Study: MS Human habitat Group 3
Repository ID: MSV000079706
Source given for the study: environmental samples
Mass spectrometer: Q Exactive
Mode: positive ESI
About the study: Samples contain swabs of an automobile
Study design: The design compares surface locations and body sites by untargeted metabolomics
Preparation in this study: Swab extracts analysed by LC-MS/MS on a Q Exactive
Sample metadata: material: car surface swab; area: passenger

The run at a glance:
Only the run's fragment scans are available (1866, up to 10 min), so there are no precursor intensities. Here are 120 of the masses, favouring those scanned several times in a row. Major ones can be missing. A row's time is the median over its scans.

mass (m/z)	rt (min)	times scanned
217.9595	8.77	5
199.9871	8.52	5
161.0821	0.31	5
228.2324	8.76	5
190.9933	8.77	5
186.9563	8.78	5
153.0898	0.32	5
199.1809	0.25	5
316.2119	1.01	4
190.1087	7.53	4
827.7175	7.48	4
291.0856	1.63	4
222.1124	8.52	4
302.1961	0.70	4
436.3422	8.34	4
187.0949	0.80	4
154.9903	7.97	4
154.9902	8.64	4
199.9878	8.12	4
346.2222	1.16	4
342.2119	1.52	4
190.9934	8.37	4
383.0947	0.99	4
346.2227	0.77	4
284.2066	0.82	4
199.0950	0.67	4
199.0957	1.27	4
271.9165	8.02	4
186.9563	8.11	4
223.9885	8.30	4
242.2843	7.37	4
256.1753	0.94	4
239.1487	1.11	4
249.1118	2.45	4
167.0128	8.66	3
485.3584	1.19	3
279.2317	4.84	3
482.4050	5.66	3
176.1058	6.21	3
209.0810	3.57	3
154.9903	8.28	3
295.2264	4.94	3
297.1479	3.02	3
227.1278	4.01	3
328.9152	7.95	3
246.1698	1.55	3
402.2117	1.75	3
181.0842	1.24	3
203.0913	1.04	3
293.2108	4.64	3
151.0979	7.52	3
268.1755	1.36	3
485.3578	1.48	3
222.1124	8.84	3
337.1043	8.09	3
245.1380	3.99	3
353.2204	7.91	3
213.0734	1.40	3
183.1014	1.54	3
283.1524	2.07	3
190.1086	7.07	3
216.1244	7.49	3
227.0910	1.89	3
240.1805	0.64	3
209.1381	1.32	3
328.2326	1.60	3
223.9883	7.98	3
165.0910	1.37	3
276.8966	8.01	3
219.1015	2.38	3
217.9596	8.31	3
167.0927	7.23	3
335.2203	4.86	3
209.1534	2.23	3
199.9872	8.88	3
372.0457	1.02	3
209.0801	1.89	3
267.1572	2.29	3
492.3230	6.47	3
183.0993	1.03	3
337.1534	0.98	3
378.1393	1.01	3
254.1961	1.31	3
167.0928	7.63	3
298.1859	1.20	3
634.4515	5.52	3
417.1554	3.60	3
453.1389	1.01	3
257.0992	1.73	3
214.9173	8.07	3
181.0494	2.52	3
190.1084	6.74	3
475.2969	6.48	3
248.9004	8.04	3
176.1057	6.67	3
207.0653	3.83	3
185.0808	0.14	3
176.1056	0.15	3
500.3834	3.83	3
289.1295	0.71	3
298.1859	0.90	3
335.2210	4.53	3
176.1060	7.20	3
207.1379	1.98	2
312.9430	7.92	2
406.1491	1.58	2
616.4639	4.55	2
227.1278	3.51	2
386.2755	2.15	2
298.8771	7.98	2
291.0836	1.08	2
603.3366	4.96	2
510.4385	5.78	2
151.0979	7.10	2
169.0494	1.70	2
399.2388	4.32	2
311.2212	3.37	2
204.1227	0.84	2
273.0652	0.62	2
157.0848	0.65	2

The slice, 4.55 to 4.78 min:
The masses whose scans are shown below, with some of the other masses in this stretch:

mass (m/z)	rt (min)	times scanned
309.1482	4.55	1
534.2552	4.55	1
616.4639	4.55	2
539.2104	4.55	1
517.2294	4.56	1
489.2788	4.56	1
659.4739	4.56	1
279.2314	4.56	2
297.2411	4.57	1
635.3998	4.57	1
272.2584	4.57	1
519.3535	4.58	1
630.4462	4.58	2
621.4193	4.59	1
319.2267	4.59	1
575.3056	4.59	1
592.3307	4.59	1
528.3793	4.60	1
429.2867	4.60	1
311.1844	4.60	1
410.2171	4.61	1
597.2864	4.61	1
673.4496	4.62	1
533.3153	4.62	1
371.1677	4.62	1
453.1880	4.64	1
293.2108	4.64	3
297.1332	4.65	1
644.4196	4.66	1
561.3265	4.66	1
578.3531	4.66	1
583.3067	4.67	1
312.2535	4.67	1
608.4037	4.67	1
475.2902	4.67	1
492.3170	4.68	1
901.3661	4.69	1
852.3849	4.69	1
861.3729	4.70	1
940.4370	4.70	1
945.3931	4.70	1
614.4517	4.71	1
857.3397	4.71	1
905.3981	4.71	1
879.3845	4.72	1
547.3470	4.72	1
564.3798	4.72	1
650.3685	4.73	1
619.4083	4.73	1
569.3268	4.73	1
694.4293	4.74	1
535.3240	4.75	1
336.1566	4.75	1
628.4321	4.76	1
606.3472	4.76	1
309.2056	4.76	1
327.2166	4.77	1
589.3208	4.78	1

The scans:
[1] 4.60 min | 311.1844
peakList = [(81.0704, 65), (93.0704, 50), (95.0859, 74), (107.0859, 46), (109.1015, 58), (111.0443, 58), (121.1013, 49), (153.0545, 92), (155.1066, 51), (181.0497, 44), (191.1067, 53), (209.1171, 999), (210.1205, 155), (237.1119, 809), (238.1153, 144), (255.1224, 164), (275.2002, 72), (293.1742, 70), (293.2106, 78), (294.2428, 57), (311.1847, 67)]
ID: C17H27O5+; most likely C17H26O5 as [M+H]+. No structure assigned. (p = 0.89).
Annotated peaks: 81.0704 C6H9+; 93.0704 C7H9+; 95.0859 C7H11+; 107.0859 C8H11+; 109.1015 C8H13+; 111.0443 C6H7O2+; 121.1013 C9H13+; 153.0545 C8H9O3+; 155.1066 C9H15O2+; 181.0497 C9H9O4+; 191.1067 C12H15O2+; 209.1171 C12H17O3+; 237.1119 C13H17O4+ loss of C4H10O; 255.1224 C13H19O5+ loss of C4H8; 293.1742 C17H25O4+ loss of H2O; 311.1847 C17H27O5+ (precursor)

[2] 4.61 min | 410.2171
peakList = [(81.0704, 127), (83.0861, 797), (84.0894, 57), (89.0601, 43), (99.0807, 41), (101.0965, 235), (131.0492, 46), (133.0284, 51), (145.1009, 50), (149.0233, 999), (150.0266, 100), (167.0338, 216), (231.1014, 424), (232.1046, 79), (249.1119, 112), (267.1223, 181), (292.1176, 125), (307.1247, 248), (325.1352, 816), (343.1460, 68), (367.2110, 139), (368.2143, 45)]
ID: Likely metal adduct ion. (p = 0.52)

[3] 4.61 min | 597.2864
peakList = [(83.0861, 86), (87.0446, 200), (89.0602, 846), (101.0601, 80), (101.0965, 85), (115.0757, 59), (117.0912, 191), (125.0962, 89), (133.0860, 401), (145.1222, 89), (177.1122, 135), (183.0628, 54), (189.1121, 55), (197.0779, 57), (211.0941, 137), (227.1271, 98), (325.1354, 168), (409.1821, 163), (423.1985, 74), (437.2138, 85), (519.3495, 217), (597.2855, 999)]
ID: By mass alone: 125.0962 C8H13O+, 117.0912 C6H13O2+, 115.0757 C6H11O2+, 101.0965 C6H13O+, 101.0601 C5H9O2+, 89.0602 C4H9O2+, 87.0446 C4H7O2+, 83.0861 C6H11+. Commonly read as 89.0602 (polyethylene glycol unit), though other structures fit. Formula: undetermined. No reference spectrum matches.

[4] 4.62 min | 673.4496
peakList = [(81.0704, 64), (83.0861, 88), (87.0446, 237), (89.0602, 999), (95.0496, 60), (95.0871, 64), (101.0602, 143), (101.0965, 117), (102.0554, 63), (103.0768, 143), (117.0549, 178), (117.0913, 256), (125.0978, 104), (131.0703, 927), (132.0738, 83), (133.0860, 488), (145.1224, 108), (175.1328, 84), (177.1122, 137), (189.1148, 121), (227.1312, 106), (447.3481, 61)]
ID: Tentative composition C34H66NaO11+. The call may need more than this one scan. (p = 0.70).
Annotated peaks: 81.0704 C6H9+; 83.0861 C6H11+; 87.0446 C4H7O2+; 89.0602 C4H9O2+; 95.0496 C6H7O+; 101.0602 C5H9O2+; 101.0965 C6H13O+; 117.0549 C5H9O3+; 117.0913 C6H13O2+; 131.0703 C6H11O3+; 145.1224 C8H17O2+; 175.1328 C9H19O3+; 177.1122 C8H17O4+
Candidates for C34H66O11 [M+Na]+, with the chance of each: CCCCCCCCCCCCCCCCCC(=O)OCCOCCOCCOCCOCCOCCOCCOCC(=O)O 46%; none of these 54%

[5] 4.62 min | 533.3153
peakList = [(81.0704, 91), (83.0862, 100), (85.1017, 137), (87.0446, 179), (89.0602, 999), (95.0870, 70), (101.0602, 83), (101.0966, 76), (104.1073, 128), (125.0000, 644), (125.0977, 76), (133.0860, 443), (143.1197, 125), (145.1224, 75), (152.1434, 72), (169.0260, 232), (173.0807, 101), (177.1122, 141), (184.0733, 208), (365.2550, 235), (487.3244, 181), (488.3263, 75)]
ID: By mass alone: 152.1434 C10H18N+, 104.1073 C5H14NO+, 101.0966 C6H13O+, 101.0602 C5H9O2+, 89.0602 C4H9O2+, 87.0446 C4H7O2+, 85.1017 C6H13+, 83.0862 C6H11+, 81.0704 C6H9+. Commonly read as 89.0602 (polyethylene glycol unit), though other structures fit. Formula: undetermined. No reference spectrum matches.

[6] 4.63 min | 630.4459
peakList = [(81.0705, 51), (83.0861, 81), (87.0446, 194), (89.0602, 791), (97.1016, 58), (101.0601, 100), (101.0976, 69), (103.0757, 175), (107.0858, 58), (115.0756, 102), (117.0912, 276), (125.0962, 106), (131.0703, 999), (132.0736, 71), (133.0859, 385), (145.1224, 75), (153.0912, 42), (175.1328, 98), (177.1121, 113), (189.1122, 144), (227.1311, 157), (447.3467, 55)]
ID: By mass alone: 125.0962 C8H13O+, 117.0912 C6H13O2+, 115.0756 C6H11O2+, 107.0858 C8H11+, 103.0757 C5H11O2+, 101.0601 C5H9O2+, 97.1016 C7H13+, 89.0602 C4H9O2+, 87.0446 C4H7O2+, 83.0861 C6H11+, 81.0705 C6H9+. Commonly read as 89.0602 (polyethylene glycol unit), though other structures fit. Ranked ion formulas (unconfirmed): C32H66NNaO7P+, score 0.13. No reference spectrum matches.

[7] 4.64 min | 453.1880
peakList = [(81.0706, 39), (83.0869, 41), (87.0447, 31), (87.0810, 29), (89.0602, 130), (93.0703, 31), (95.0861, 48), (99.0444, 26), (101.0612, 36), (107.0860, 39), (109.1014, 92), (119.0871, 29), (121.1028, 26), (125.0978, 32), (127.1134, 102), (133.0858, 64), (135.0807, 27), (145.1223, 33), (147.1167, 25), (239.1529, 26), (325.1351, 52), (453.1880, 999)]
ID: Tentative composition C24H30NaO7+. This ion alone may not settle the call.

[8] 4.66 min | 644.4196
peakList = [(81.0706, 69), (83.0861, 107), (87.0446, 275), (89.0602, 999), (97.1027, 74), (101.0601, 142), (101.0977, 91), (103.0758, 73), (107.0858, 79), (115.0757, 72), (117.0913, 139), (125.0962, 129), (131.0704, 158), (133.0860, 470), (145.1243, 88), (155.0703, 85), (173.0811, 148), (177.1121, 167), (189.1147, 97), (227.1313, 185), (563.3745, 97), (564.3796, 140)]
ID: By mass alone: 131.0704 C6H11O3+, 125.0962 C8H13O+, 117.0913 C6H13O2+, 115.0757 C6H11O2+, 107.0858 C8H11+, 103.0758 C5H11O2+, 101.0601 C5H9O2+, 89.0602 C4H9O2+, 87.0446 C4H7O2+, 83.0861 C6H11+, 81.0706 C6H9+. Commonly read as 89.0602 (polyethylene glycol unit), though other structures fit. Formula: undetermined. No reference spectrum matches.

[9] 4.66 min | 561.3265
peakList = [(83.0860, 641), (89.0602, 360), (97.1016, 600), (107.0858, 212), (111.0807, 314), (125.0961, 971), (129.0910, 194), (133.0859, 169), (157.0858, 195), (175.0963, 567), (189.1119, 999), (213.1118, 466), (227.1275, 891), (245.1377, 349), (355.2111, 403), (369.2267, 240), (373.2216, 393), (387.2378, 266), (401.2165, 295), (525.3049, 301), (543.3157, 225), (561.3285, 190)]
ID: Tentative composition C28H49O11+.
Annotated peaks: 83.0860 C6H11+; 89.0602 C4H9O2+; 97.1016 C7H13+; 107.0858 C8H11+; 111.0807 C7H11O+; 125.0961 C8H13O+; 129.0910 C7H13O2+; 157.0858 C8H13O3+; 175.0963 C8H15O4+; 189.1119 C9H17O4+; 213.1118 C11H17O4+; 227.1275 C12H19O4+; 245.1377 C12H21O5+; 355.2111 C19H31O6+; 369.2267 C20H33O6+; 373.2216 C19H33O7+; 387.2378 C20H35O7+; 401.2165 C20H33O8+; 525.3049 C28H45O9+ loss of 2 H2O; 543.3157 C28H47O10+ loss of H2O; 561.3285 C28H49O11+ (precursor)

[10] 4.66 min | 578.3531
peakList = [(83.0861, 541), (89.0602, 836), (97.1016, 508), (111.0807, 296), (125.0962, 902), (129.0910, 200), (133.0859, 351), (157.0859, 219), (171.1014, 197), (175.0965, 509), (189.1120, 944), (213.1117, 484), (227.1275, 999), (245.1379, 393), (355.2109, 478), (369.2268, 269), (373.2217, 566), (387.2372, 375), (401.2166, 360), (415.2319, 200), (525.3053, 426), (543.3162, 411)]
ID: Tentative composition C28H52NO11+.
Annotated peaks: 83.0861 C6H11+; 89.0602 C4H9O2+; 97.1016 C7H13+; 111.0807 C7H11O+; 125.0962 C8H13O+; 129.0910 C7H13O2+; 157.0859 C8H13O3+; 171.1014 C9H15O3+; 175.0965 C8H15O4+; 189.1120 C9H17O4+; 213.1117 C11H17O4+; 227.1275 C12H19O4+; 245.1379 C12H21O5+; 355.2109 C19H31O6+; 369.2268 C20H33O6+; 373.2217 C19H33O7+; 387.2372 C20H35O7+; 401.2166 C20H33O8+; 415.2319 C21H35O8+; 525.3053 C28H45O9+ loss of 2 H2O + NH3; 543.3162 C28H47O10+ loss of H2O + NH3

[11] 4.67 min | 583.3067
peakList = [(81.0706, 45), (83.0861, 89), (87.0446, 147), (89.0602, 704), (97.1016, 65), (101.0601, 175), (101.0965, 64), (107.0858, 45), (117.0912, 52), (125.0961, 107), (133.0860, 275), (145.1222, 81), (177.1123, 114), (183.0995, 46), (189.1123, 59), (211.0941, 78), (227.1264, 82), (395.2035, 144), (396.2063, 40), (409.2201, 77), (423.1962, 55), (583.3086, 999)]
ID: Tentative composition C28H48NaO11+.
Annotated peaks: 81.0706 C6H9+; 83.0861 C6H11+; 87.0446 C4H7O2+; 89.0602 C4H9O2+; 97.1016 C7H13+; 101.0601 C5H9O2+; 101.0965 C6H13O+; 107.0858 C8H11+; 117.0912 C6H13O2+; 125.0961 C8H13O+; 145.1222 C8H17O2+; 177.1123 C8H17O4+; 183.0995 C8H16NaO3+; 189.1123 C9H17O4+; 211.0941 C9H16NaO4+; 227.1264 C10H20NaO4+; 395.2035 C19H32NaO7+; 409.2201 C20H34NaO7+; 583.3086 C28H48NaO11+ (precursor)

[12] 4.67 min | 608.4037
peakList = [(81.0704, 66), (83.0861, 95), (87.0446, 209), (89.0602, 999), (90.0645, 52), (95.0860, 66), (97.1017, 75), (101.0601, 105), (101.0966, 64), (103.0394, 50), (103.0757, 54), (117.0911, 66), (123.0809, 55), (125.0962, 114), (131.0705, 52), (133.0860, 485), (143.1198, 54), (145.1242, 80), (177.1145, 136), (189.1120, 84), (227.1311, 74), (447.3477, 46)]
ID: By mass alone: 131.0705 C6H11O3+, 125.0962 C8H13O+, 123.0809 C8H11O+, 117.0911 C6H13O2+, 103.0757 C5H11O2+, 101.0966 C6H13O+, 101.0601 C5H9O2+, 97.1017 C7H13+, 95.0860 C7H11+, 89.0602 C4H9O2+, 87.0446 C4H7O2+, 83.0861 C6H11+, 81.0704 C6H9+. Commonly read as 89.0602 (polyethylene glycol unit), though other structures fit. Formula: undetermined. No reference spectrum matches.

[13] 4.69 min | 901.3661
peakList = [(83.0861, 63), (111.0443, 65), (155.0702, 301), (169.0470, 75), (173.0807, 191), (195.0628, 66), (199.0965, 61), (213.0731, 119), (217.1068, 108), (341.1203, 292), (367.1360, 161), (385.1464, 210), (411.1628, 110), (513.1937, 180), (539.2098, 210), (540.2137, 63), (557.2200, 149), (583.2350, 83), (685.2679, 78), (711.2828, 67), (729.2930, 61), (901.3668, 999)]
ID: By mass alone: 111.0443 C6H7O2+, 83.0861 C6H11+. Formula: undetermined. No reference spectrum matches.

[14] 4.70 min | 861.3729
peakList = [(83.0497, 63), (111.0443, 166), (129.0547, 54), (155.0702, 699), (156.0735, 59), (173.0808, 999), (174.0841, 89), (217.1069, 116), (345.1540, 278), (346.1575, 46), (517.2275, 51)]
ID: By mass alone: 129.0547 C6H9O3+, 111.0443 C6H7O2+, 83.0497 C5H7O+. Formula: undetermined. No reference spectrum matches.

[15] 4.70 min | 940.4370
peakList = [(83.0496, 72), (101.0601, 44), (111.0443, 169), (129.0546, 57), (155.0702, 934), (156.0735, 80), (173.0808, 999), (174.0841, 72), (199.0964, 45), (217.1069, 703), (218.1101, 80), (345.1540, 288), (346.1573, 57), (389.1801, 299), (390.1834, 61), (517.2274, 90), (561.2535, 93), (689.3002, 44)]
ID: By mass alone: 111.0443 C6H7O2+, 83.0496 C5H7O+. Formula: undetermined. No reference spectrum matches.

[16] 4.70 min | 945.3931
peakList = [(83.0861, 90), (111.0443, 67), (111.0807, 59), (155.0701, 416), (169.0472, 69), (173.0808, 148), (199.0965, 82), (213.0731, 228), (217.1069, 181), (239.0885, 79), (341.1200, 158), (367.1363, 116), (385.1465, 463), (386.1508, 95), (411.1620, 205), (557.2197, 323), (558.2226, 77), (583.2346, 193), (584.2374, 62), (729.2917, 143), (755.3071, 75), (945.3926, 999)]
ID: By mass alone: 111.0807 C7H11O+, 111.0443 C6H7O2+, 83.0861 C6H11+. Formula: undetermined. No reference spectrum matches.

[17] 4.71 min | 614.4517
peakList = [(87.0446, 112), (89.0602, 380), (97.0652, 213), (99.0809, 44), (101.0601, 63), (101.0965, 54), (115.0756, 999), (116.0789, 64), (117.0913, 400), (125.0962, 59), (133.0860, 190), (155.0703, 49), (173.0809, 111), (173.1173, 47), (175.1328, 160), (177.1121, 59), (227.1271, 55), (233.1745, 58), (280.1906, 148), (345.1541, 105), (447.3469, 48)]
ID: By mass alone: 125.0962 C8H13O+, 117.0913 C6H13O2+, 115.0756 C6H11O2+, 101.0965 C6H13O+, 101.0601 C5H9O2+, 97.0652 C6H9O+, 89.0602 C4H9O2+, 87.0446 C4H7O2+. Commonly read as 89.0602 (polyethylene glycol unit), though other structures fit. Formula: undetermined. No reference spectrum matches.

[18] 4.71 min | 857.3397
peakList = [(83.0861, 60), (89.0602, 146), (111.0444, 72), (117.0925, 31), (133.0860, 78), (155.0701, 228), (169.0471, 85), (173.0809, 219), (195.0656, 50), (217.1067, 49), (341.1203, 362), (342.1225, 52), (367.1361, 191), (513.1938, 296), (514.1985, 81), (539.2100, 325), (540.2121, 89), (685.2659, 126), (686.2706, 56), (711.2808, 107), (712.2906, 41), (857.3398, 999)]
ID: By mass alone: 111.0444 C6H7O2+, 89.0602 C4H9O2+, 83.0861 C6H11+. Commonly read as 89.0602 (polyethylene glycol unit), though other structures fit. Formula: undetermined. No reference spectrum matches.

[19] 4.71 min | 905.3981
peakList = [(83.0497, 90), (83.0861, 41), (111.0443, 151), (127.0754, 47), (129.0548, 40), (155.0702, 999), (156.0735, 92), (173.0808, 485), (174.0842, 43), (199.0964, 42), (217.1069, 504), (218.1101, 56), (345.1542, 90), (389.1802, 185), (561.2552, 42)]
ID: By mass alone: 111.0443 C6H7O2+, 83.0497 C5H7O+. Formula: undetermined. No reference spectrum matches.

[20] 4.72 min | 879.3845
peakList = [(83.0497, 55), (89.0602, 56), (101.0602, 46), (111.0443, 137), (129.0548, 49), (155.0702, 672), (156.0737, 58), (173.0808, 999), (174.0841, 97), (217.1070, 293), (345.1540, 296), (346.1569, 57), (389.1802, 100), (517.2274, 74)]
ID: By mass alone: 111.0443 C6H7O2+, 89.0602 C4H9O2+, 83.0497 C5H7O+. Formula: undetermined. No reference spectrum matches.

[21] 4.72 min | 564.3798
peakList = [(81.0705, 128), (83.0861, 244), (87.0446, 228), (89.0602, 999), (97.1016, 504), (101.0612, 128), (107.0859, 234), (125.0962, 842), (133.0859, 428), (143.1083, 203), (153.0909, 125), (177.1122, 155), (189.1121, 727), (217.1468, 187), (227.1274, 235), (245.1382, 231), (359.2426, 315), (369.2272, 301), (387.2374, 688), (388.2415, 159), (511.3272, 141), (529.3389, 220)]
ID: By mass alone: 125.0962 C8H13O+, 107.0859 C8H11+, 97.1016 C7H13+, 89.0602 C4H9O2+, 87.0446 C4H7O2+, 83.0861 C6H11+, 81.0705 C6H9+. Commonly read as 89.0602 (polyethylene glycol unit), though other structures fit. Formula: undetermined. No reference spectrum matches.

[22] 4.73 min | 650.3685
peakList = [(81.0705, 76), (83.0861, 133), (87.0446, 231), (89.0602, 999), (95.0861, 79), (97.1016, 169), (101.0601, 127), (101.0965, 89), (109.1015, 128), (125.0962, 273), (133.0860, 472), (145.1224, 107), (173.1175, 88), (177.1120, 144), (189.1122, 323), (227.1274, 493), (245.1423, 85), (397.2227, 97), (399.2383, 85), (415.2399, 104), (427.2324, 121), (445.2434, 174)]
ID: By mass alone: 173.1175 C9H17O3+, 125.0962 C8H13O+, 109.1015 C8H13+, 101.0965 C6H13O+, 101.0601 C5H9O2+, 97.1016 C7H13+, 95.0861 C7H11+, 89.0602 C4H9O2+, 87.0446 C4H7O2+, 83.0861 C6H11+, 81.0705 C6H9+. Commonly read as 89.0602 (polyethylene glycol unit), though other structures fit. Ranked ion formulas (unconfirmed): C38H52NO8+, score 0.42. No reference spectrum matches.

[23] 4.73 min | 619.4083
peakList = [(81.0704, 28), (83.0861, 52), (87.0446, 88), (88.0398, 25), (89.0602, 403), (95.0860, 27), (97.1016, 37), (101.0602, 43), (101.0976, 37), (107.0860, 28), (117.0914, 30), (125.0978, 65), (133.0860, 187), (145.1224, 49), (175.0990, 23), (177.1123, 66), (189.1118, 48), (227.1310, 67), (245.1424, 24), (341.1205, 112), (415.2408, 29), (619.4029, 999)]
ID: By mass alone: 117.0914 C6H13O2+, 107.0860 C8H11+, 101.0602 C5H9O2+, 97.1016 C7H13+, 95.0860 C7H11+, 89.0602 C4H9O2+, 88.0398 C3H6NO2+, 87.0446 C4H7O2+, 83.0861 C6H11+, 81.0704 C6H9+. Commonly read as 89.0602 (polyethylene glycol unit), though other structures fit. Formula: undetermined. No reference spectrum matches.

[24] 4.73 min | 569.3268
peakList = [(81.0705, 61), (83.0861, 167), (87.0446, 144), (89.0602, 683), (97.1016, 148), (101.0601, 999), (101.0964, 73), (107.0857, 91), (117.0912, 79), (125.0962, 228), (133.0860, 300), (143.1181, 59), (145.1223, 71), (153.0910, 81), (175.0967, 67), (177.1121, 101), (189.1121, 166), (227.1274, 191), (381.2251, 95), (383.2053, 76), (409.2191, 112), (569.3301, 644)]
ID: C28H50NaO10+; most likely C28H50O10 as [M+Na]+. No structure assigned. This ion alone may not settle the call. (p = 0.72).
Annotated peaks: 81.0705 C6H9+; 83.0861 C6H11+; 87.0446 C4H7O2+; 89.0602 C4H9O2+; 97.1016 C7H13+; 101.0601 C5H9O2+; 101.0964 C6H13O+; 107.0857 C8H11+; 117.0912 C6H13O2+; 125.0962 C8H13O+; 145.1223 C8H17O2+; 153.0910 C9H13O2+; 175.0967 C8H15O4+; 177.1121 C8H17O4+; 189.1121 C9H17O4+; 227.1274 C12H19O4+; 381.2251 C19H34NaO6+; 383.2053 C18H32NaO7+; 409.2191 C20H34NaO7+; 569.3301 C28H50NaO10+ (precursor)

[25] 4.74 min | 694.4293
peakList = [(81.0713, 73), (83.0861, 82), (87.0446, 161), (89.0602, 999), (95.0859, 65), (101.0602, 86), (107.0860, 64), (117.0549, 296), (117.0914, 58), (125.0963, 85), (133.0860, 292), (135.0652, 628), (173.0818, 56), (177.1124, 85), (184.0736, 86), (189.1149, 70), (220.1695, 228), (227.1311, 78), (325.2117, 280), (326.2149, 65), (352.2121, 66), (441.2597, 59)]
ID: By mass alone: 125.0963 C8H13O+, 117.0914 C6H13O2+, 117.0549 C5H9O3+, 107.0860 C8H11+, 101.0602 C5H9O2+, 95.0859 C7H11+, 89.0602 C4H9O2+, 87.0446 C4H7O2+, 83.0861 C6H11+. Commonly read as 89.0602 (polyethylene glycol unit), though other structures fit. Ranked ion formulas (unconfirmed): C34H65NO11P+, score 0.46. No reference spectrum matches.

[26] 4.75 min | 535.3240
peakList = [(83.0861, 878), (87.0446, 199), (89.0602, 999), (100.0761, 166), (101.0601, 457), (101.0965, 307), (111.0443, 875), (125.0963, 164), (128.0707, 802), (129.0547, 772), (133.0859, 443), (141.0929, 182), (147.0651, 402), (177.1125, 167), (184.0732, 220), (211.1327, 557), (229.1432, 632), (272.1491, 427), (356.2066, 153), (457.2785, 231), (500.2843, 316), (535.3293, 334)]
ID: Tentative composition C25H52KO9+. This ion alone may not settle the call. (p = 0.58).
Annotated peaks: 83.0861 C6H11+; 87.0446 C4H7O2+; 89.0602 C4H9O2+; 101.0601 C5H9O2+; 101.0965 C6H13O+; 111.0443 C6H7O2+; 125.0963 C8H13O+; 129.0547 C6H9O3+; 147.0651 C6H11O4+; 177.1125 C8H17O4+; 211.1327 C12H19O3+; 229.1432 C12H21O4+; 535.3293 C25H52KO9+ (precursor)

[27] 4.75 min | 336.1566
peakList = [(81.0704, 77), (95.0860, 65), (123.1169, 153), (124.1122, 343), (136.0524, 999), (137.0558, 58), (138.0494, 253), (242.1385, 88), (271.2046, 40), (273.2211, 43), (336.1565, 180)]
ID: By mass alone: 124.1122 C8H14N+, 123.1169 C9H15+, 95.0860 C7H11+, 81.0704 C6H9+. Ranked ion formulas (unconfirmed): C14H27NO6P+, score 0.33. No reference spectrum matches.

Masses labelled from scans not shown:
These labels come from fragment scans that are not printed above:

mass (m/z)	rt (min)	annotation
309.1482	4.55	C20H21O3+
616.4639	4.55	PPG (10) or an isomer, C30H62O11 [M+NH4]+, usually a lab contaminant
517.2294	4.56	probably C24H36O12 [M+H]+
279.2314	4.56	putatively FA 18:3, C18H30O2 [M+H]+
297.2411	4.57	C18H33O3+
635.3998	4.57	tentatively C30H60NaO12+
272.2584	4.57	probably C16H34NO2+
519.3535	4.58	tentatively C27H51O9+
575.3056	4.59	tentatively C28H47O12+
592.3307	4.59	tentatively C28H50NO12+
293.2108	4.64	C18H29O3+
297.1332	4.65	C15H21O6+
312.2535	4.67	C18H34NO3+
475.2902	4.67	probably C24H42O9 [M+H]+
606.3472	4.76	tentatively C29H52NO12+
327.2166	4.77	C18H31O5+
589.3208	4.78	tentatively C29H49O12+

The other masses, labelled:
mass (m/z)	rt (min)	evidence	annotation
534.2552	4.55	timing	probably [M+NH4]+ of the molecule that gives 517.2294 (C24H36O12)
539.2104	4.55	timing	probably [M+Na]+ of the molecule that gives 517.2294 (C24H36O12)
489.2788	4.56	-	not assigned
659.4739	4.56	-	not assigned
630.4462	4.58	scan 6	not assigned
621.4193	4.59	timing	probably [M+Na]+ of the molecule that gives 616.4639 (PPG (10) or an isomer), usually a lab contaminant
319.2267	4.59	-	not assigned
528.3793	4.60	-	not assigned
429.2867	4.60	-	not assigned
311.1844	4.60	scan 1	probably C17H26O5 [M+H]+
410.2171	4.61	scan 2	probably a metal adduct ion
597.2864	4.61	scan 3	not assigned
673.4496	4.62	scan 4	tentatively C34H66NaO11+
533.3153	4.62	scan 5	not assigned
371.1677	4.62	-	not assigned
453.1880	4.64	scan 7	tentatively C24H30NaO7+
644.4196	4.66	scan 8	not assigned
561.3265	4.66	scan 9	tentatively C28H49O11+
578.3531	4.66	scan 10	tentatively C28H52NO11+
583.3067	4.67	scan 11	tentatively C28H48NaO11+
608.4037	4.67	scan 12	not assigned
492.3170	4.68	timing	probably [M+NH4]+ of the molecule that gives 475.2902 (C24H42O9)
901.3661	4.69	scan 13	not assigned
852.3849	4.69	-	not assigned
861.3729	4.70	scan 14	not assigned
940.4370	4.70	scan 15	not assigned
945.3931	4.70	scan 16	not assigned
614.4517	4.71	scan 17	not assigned
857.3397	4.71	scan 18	not assigned
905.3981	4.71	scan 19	not assigned
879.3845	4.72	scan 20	not assigned
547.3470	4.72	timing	probably [M+H]+ of the molecule that gives 569.3268 (C28H50O10)
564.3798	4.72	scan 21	not assigned
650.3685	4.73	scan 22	not assigned
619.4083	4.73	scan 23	not assigned
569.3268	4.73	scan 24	probably C28H50O10 [M+Na]+
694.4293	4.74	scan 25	not assigned
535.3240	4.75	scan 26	tentatively C25H52KO9+
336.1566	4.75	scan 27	not assigned
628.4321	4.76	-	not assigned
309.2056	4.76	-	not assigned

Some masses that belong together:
- At 4.55 min, 2 masses probably come from one molecule, PPG (10) or an isomer (C30H62O11), usually a lab contaminant: 616.4639 [M+NH4]+ and 621.4193 [M+Na]+.
- At 4.56 min, 3 masses probably come from one molecule, C24H36O12: 517.2294 [M+H]+, 539.2104 [M+Na]+ and 534.2552 [M+NH4]+.
- At 4.67 min, 2 masses probably come from one molecule, C24H42O9: 475.2902 [M+H]+ and 492.3170 [M+NH4]+.
- At 4.73 min, 2 masses probably come from one molecule, C28H50O10: 569.3268 [M+Na]+ and 547.3470 [M+H]+.